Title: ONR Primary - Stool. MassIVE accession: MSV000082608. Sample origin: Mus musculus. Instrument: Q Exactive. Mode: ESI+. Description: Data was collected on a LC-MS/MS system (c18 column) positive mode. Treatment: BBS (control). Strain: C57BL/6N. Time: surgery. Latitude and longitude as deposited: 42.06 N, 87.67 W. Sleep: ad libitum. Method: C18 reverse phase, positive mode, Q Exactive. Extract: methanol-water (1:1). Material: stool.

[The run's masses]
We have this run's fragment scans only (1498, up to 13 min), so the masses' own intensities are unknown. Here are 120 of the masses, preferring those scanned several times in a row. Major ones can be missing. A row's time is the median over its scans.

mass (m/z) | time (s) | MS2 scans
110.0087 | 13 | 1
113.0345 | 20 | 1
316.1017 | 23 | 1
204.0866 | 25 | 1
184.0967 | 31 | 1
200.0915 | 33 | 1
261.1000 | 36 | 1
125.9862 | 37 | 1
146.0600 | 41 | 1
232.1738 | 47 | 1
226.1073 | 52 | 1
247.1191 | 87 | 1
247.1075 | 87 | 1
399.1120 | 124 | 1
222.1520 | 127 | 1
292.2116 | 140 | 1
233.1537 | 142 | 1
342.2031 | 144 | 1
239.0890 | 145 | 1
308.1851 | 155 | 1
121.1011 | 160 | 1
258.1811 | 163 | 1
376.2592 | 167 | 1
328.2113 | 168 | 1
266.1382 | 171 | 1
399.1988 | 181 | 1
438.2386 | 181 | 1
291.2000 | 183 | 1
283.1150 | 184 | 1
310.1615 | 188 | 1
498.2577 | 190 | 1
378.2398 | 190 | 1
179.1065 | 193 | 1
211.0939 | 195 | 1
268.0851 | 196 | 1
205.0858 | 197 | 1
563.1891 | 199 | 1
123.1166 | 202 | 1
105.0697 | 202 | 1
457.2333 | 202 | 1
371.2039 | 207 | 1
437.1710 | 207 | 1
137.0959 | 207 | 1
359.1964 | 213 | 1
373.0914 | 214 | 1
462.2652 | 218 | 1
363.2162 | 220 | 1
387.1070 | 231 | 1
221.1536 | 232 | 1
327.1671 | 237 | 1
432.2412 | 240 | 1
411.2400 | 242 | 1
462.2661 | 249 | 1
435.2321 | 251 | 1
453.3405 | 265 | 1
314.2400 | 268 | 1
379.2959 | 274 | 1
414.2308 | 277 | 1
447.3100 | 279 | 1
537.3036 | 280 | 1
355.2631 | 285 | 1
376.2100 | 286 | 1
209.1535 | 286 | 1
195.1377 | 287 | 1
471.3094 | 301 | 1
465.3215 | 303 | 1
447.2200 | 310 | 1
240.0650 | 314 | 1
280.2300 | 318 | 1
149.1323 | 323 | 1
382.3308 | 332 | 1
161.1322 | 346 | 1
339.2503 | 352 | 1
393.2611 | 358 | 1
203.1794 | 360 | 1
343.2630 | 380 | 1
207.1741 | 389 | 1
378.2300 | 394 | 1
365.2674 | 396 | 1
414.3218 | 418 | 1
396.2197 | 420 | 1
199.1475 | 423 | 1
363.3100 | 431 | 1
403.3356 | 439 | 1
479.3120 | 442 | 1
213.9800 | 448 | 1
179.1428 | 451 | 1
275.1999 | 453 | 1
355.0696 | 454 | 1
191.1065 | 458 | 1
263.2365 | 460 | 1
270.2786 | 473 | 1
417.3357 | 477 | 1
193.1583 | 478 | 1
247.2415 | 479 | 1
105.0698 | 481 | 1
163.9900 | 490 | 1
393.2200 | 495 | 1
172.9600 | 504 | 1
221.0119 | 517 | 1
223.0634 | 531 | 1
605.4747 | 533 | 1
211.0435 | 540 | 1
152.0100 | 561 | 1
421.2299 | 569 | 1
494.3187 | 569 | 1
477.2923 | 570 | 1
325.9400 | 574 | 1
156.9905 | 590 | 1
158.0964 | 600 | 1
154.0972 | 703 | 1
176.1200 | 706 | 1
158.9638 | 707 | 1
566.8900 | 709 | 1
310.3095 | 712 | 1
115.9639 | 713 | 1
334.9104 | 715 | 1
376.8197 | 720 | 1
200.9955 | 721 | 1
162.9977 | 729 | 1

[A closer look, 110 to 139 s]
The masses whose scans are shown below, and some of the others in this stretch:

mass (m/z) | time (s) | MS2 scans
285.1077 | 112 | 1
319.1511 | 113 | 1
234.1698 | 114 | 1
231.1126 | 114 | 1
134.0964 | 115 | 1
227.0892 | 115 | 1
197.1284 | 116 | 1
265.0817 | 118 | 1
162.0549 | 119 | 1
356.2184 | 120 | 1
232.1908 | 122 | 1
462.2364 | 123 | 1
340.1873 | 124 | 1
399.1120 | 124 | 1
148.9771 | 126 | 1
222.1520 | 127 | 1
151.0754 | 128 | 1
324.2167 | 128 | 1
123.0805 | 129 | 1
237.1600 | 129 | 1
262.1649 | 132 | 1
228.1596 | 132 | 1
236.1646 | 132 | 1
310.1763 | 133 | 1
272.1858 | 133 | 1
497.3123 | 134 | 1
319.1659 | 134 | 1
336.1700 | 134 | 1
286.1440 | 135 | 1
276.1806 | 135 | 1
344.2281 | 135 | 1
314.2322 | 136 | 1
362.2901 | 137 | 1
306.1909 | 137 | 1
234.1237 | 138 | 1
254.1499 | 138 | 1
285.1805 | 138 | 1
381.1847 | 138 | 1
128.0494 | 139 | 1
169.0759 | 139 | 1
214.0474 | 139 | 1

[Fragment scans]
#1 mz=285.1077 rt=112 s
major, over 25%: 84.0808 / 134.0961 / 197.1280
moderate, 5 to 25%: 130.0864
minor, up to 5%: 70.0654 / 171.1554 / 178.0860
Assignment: Ion C12H17N2O6+; neutral C12H16N2O6, RDBE 6; structure open.
Assigned peaks: 84.0808 = C5H10N+; 130.0864 = C6H12NO2+; 134.0961 = C9H12N+; 178.0860 = C10H12NO2+; 197.1280 = C10H17N2O2+ loss of C2O4

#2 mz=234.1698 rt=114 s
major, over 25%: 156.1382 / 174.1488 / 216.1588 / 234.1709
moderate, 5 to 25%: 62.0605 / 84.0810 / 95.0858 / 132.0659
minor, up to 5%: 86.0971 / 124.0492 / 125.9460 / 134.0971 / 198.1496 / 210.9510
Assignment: Ion C11H24NO4+, likely [M+H]+ of C11H23NO4; structure open.
Possible structures for C11H23NO4 [M+H]+ (probability): CCCCCC(O)C(CC(=O)O)NCCO (in silico) 10%; other 90%
Assigned peaks: 62.0605 = C2H8NO+; 84.0810 = C5H10N+; 95.0858 = C7H11+; 132.0659 = C5H10NO3+; 134.0971 = C9H12N+; 156.1382 = C9H18NO+ loss of C2H6O3; 174.1488 = C9H20NO2+ loss of C2H4O2; 216.1588 = C11H22NO3+ loss of H2O; 234.1709 = C11H24NO4+ precursor

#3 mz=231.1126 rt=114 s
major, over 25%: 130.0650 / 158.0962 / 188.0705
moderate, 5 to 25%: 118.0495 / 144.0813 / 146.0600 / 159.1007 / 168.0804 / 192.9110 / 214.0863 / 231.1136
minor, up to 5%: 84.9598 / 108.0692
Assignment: C13H14N2O2, seen as [M+H]+. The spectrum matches Tetrahydroharman-3-carboxylic acid, CC1NC(C(=O)O)Cc2c1[nH]c1ccccc21 (MSI level 2). Class: Alkaloids and derivatives > Harmala alkaloids.
Assigned peaks: 130.0650 = C9H8N+ indolylmethyl (quinolinium); 144.0813 = C10H10N+ loss of C3H5NO2; 146.0600 = C9H8NO+ loss of C4H7NO; 158.0962 = C11H12N+ loss of C2H3NO2; 168.0804 = C12H10N+ loss of CH5NO2; 188.0705 = C11H10NO2+ loss of C2H5N; 214.0863 = C13H12NO2+ loss of NH3; 231.1136 = C13H15N2O2+ precursor

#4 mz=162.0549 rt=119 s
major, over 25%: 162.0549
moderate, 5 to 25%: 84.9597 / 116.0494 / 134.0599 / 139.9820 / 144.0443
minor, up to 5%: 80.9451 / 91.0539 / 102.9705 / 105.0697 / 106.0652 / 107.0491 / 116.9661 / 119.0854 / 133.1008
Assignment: Ion C9H8NO2+, likely [M+H]+ of C9H7NO2; structure open.
Assigned peaks: 91.0539 = C7H7+ loss of C2HNO2; 106.0652 = C7H8N+ loss of C2O2; 107.0491 = C7H7O+ loss of C2HNO; 116.0494 = C8H6N+ loss of CH2O2; 134.0599 = C8H8NO+ loss of CO; 144.0443 = C9H6NO+ loss of H2O; 162.0549 = C9H8NO2+ precursor

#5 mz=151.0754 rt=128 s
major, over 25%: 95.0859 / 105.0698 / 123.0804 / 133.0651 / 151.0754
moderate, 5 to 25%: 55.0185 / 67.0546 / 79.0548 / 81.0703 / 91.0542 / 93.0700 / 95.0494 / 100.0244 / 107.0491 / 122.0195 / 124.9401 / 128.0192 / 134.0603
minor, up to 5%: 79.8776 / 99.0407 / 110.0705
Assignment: Ion formula C9H11O2+; adduct and structure open.
Possible structures for C9H12O3 [M+H-H2O]+ (probability): 4-(cyclopenten-1-yl)-4-oxobutanoic acid, O=C(O)CCC(=O)C1=CCCC1 12%; 3-(4-oxocyclohex-2-en-1-yl)propanoic acid, O=C(O)CCC1C=CC(=O)CC1 8%; other 80%
Assigned peaks: 55.0185 = C3H3O+ loss of C6H8O; 67.0546 = C5H7+ loss of C4H4O2; 79.0548 = C6H7+ loss of C3H4O2; 81.0703 = C6H9+ loss of C3H2O2; 91.0542 = C7H7+ loss of C2H4O2; 93.0700 = C7H9+ loss of C2H2O2; 95.0494 = C6H7O+ loss of C3H4O; 95.0859 = C7H11+ loss of C2O2; 105.0698 = C8H9+ loss of CH2O2; 107.0491 = C7H7O+ loss of C2H4O; 123.0804 = C8H11O+ loss of CO; 133.0651 = C9H9O+ loss of H2O; 151.0754 = C9H11O2+ precursor

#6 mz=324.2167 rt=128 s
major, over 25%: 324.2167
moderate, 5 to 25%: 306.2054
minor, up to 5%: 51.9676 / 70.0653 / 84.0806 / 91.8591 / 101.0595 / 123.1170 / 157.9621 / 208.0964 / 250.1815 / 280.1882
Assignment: Ion formula C18H30NO4+; adduct and structure open.
Assigned peaks: 70.0653 = C4H8N+; 84.0806 = C5H10N+; 101.0595 = C5H9O2+; 123.1170 = C9H15+; 208.0964 = C11H14NO3+; 306.2054 = C18H28NO3+ loss of H2O; 324.2167 = C18H30NO4+ precursor

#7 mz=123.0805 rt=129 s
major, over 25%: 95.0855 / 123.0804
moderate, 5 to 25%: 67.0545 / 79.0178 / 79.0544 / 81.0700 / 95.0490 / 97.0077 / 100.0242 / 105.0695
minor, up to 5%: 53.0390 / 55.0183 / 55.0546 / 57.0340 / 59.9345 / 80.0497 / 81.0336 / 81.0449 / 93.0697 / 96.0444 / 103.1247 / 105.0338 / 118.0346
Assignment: Ion formula C8H11O+; adduct and structure open.
Assigned peaks: 53.0390 = C4H5+ loss of C4H6O; 55.0183 = C3H3O+ loss of C5H8; 55.0546 = C4H7+ loss of C4H4O; 67.0545 = C5H7+ loss of C3H4O; 79.0178 = C5H3O+ loss of C3H8; 79.0544 = C6H7+ loss of C2H4O; 81.0700 = C6H9+ loss of C2H2O; 93.0697 = C7H9+ loss of CH2O; 95.0490 = C6H7O+ loss of C2H4; 95.0855 = C7H11+ loss of CO; 105.0695 = C8H9+ loss of H2O; 123.0804 = C8H11O+ precursor

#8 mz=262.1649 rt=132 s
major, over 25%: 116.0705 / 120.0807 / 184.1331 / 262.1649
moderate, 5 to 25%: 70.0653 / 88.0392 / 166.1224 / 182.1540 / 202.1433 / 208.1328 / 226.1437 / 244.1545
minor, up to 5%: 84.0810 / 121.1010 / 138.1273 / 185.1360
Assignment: Ion C12H24NO5+, likely [M+H]+ of C12H23NO5; structure open.
Assigned peaks: 70.0653 = C4H8N+; 88.0392 = C3H6NO2+; 116.0705 = C5H10NO2+; 120.0807 = C8H10N+; 166.1224 = C10H16NO+; 182.1540 = C11H20NO+ loss of CH4O4; 184.1331 = C10H18NO2+ loss of C2H6O3; 202.1433 = C10H20NO3+ loss of C2H4O2; 208.1328 = C12H18NO2+ loss of 3 H2O; 226.1437 = C12H20NO3+ loss of 2 H2O; 244.1545 = C12H22NO4+ loss of H2O; 262.1649 = C12H24NO5+ precursor

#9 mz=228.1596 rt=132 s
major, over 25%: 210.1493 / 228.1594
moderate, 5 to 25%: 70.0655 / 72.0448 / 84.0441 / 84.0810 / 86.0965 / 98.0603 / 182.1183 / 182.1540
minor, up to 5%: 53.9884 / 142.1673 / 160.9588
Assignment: Ion formula C12H22NO3+; adduct and structure open.
Assigned peaks: 70.0655 = C4H8N+; 72.0448 = C3H6NO+; 84.0441 = C4H6NO+; 84.0810 = C5H10N+; 86.0965 = C5H12N+; 98.0603 = C5H8NO+; 182.1183 = C10H16NO2+ loss of C2H6O; 182.1540 = C11H20NO+ loss of CH2O2; 210.1493 = C12H20NO2+ loss of H2O; 228.1594 = C12H22NO3+ precursor

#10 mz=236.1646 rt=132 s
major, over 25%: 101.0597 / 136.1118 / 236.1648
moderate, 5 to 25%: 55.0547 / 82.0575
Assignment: Ion formula C14H22NO2+; adduct and structure open.
Assigned peaks: 55.0547 = C4H7+; 101.0597 = C5H9O2+; 136.1118 = C9H14N+; 236.1648 = C14H22NO2+ precursor

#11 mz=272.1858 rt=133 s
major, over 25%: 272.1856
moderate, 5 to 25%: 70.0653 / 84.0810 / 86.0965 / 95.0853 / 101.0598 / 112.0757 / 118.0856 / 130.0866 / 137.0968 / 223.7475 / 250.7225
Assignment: Ion formula C14H26NO4+; adduct and structure open.
Assigned peaks: 70.0653 = C4H8N+; 84.0810 = C5H10N+; 86.0965 = C5H12N+; 95.0853 = C7H11+; 101.0598 = C5H9O2+; 112.0757 = C6H10NO+; 118.0856 = C5H12NO2+; 130.0866 = C6H12NO2+; 137.0968 = C9H13O+; 272.1856 = C14H26NO4+ precursor

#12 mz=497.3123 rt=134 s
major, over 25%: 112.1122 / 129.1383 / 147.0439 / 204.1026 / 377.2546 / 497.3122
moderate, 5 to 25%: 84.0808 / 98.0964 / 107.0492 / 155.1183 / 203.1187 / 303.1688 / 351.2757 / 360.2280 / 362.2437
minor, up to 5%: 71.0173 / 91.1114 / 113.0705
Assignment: Ion C28H41N4O4+, likely [M+H]+ of C28H40N4O4; structure open.
Possible structures for C28H40N4O4 [M+H]+ (probability): O=C1CC(c2ccc(O)cc2)NCCCNCCCCN(C(=O)CCc2ccc(O)cc2)CCCN1 (in silico) 20%; other 80%
Assigned peaks: 84.0808 = C5H10N+; 98.0964 = C6H12N+; 107.0492 = C7H7O+; 112.1122 = C7H14N+; 113.0705 = C5H9N2O+; 129.1383 = C7H17N2+; 147.0439 = C9H7O2+; 155.1183 = C8H15N2O+; 203.1187 = C12H15N2O+; 204.1026 = C12H14NO2+; 303.1688 = C17H23N2O3+; 351.2757 = C19H35N4O2+; 360.2280 = C20H30N3O3+; 362.2437 = C20H32N3O3+; 377.2546 = C20H33N4O3+; 497.3122 = C28H41N4O4+ precursor

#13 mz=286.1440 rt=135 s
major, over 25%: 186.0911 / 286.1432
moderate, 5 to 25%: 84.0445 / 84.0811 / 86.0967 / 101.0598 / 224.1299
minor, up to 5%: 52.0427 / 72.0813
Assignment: Ion formula C17H20NO3+; adduct and structure open.
Assigned peaks: 72.0813 = C4H10N+; 84.0445 = C4H6NO+; 84.0811 = C5H10N+; 86.0967 = C5H12N+; 101.0598 = C5H9O2+; 186.0911 = C12H12NO+; 286.1432 = C17H20NO3+ precursor

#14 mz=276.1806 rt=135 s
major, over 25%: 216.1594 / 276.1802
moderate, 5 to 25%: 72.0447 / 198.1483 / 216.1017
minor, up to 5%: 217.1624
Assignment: Ion C13H26NO5+, likely [M+H]+ of C13H25NO5; structure open.
Assigned peaks: 72.0447 = C3H6NO+; 198.1483 = C11H20NO2+ loss of C2H6O3; 216.1594 = C11H22NO3+ loss of C2H4O2; 276.1802 = C13H26NO5+ precursor

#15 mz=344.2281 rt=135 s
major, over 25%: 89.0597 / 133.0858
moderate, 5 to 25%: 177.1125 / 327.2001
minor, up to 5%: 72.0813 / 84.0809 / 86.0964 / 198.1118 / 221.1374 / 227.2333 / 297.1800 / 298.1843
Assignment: heptaethylene glycol, OCCOCCOCCOCCOCCOCCOCCO; C14H30O8, [M+NH4]+. No standard was run. Likely class: Organooxygen compounds.
Possible structures for C14H30O8 [M+NH4]+ (probability): heptaethylene glycol, OCCOCCOCCOCCOCCOCCOCCO 95%; other 5%
Assigned peaks: 89.0597 = C4H9O2+ (*CCOCCO); 133.0858 = C6H13O3+ (*CCOCCOCCO); 177.1125 = C8H17O4+ (*CCOCCOCCOCCO); 327.2001 = C14H31O8+ loss of NH3

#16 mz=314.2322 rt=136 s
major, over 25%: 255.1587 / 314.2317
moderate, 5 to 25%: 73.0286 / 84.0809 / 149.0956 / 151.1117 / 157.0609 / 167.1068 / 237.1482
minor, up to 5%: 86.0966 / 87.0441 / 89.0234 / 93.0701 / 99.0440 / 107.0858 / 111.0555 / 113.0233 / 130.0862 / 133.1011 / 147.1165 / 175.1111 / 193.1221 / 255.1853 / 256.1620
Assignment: Ion C17H32NO4+, likely [M]+ of C17H32NO4; structure open.
Assigned peaks: 73.0286 = C3H5O2+; 84.0809 = C5H10N+; 93.0701 = C7H9+; 133.1011 = C10H13+; 149.0956 = C10H13O+; 151.1117 = C10H15O+; 167.1068 = C10H15O2+; 237.1482 = C14H21O3+; 255.1587 = C14H23O4+ loss of C3H9N; 314.2317 = C17H32NO4+ precursor

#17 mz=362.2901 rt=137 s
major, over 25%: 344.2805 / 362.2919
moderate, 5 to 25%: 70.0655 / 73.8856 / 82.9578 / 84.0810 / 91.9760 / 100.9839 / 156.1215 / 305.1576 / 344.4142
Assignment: Tentative composition C19H40NO5+.
Possible structures for C19H39NO5 [M+H]+ (probability): 2-decyl-6-(hydroxymethyl)-3-(propylamino)oxane-2,4,5-triol, CCCCCCCCCCC1(O)OC(CO)C(O)C(O)C1NCCC 39%; CCCCCCCCCCCCC1(O)OC(CO)C(O)C(O)C1NC 6%; other 55%
Assigned peaks: 70.0655 = C4H8N+; 84.0810 = C5H10N+; 344.2805 = C19H38NO4+ loss of H2O; 362.2919 = C19H40NO5+ precursor

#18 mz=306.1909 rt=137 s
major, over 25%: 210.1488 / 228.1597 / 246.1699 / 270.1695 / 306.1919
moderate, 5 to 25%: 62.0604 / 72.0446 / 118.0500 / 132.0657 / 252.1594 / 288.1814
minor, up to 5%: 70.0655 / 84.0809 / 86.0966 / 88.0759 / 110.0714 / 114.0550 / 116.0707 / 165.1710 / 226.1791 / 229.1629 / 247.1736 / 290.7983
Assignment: Ion C14H28NO6+, likely [M+H]+ of C14H27NO6; structure open.
Assigned peaks: 62.0604 = C2H8NO+; 70.0655 = C4H8N+; 72.0446 = C3H6NO+; 84.0809 = C5H10N+; 86.0966 = C5H12N+; 114.0550 = C5H8NO2+; 116.0707 = C5H10NO2+; 118.0500 = C4H8NO3+; 132.0657 = C5H10NO3+; 210.1488 = C12H20NO2+; 226.1791 = C13H24NO2+ loss of CH4O4; 228.1597 = C12H22NO3+ loss of C2H6O3; 246.1699 = C12H24NO4+ loss of C2H4O2; 252.1594 = C14H22NO3+ loss of 3 H2O; 270.1695 = C14H24NO4+ loss of 2 H2O; 288.1814 = C14H26NO5+ loss of H2O; 306.1919 = C14H28NO6+ precursor

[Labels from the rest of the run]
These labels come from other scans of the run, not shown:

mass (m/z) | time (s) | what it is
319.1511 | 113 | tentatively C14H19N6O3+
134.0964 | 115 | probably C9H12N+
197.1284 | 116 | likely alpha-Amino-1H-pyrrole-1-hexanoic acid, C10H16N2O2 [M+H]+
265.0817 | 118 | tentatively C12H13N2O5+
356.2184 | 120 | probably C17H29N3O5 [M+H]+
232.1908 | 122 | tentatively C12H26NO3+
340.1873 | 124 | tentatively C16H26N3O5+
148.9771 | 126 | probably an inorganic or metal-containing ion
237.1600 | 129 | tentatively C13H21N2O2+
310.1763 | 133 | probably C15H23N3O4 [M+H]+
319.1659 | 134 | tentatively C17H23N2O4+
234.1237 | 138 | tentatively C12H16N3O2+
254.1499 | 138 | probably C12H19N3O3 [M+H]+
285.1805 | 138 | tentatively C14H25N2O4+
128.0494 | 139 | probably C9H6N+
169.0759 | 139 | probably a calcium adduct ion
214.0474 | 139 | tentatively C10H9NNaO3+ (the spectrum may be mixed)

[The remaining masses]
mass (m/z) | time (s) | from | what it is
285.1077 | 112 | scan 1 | C12H17N2O6+
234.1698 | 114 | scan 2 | probably C11H23NO4 [M+H]+
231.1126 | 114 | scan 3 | putatively Tetrahydroharman-3-carboxylic acid, C13H14N2O2 [M+H]+
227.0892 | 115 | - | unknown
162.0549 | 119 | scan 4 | probably C9H7NO2 [M+H]+
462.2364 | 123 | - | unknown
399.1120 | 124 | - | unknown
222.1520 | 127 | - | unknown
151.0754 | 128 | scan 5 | C9H11O2+
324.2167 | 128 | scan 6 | C18H30NO4+
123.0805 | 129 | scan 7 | C8H11O+
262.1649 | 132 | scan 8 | probably C12H23NO5 [M+H]+
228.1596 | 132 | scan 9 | C12H22NO3+
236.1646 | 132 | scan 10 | C14H22NO2+
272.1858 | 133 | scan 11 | C14H26NO4+
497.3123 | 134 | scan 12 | probably C28H40N4O4 [M+H]+
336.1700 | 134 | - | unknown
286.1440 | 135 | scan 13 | C17H20NO3+
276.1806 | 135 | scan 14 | probably C13H25NO5 [M+H]+
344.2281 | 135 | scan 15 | heptaethylene glycol, C14H30O8 [M+NH4]+, usually a lab contaminant
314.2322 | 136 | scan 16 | probably C17H32NO4 [M]+
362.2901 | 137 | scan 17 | tentatively C19H40NO5+
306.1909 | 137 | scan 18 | probably C14H27NO6 [M+H]+
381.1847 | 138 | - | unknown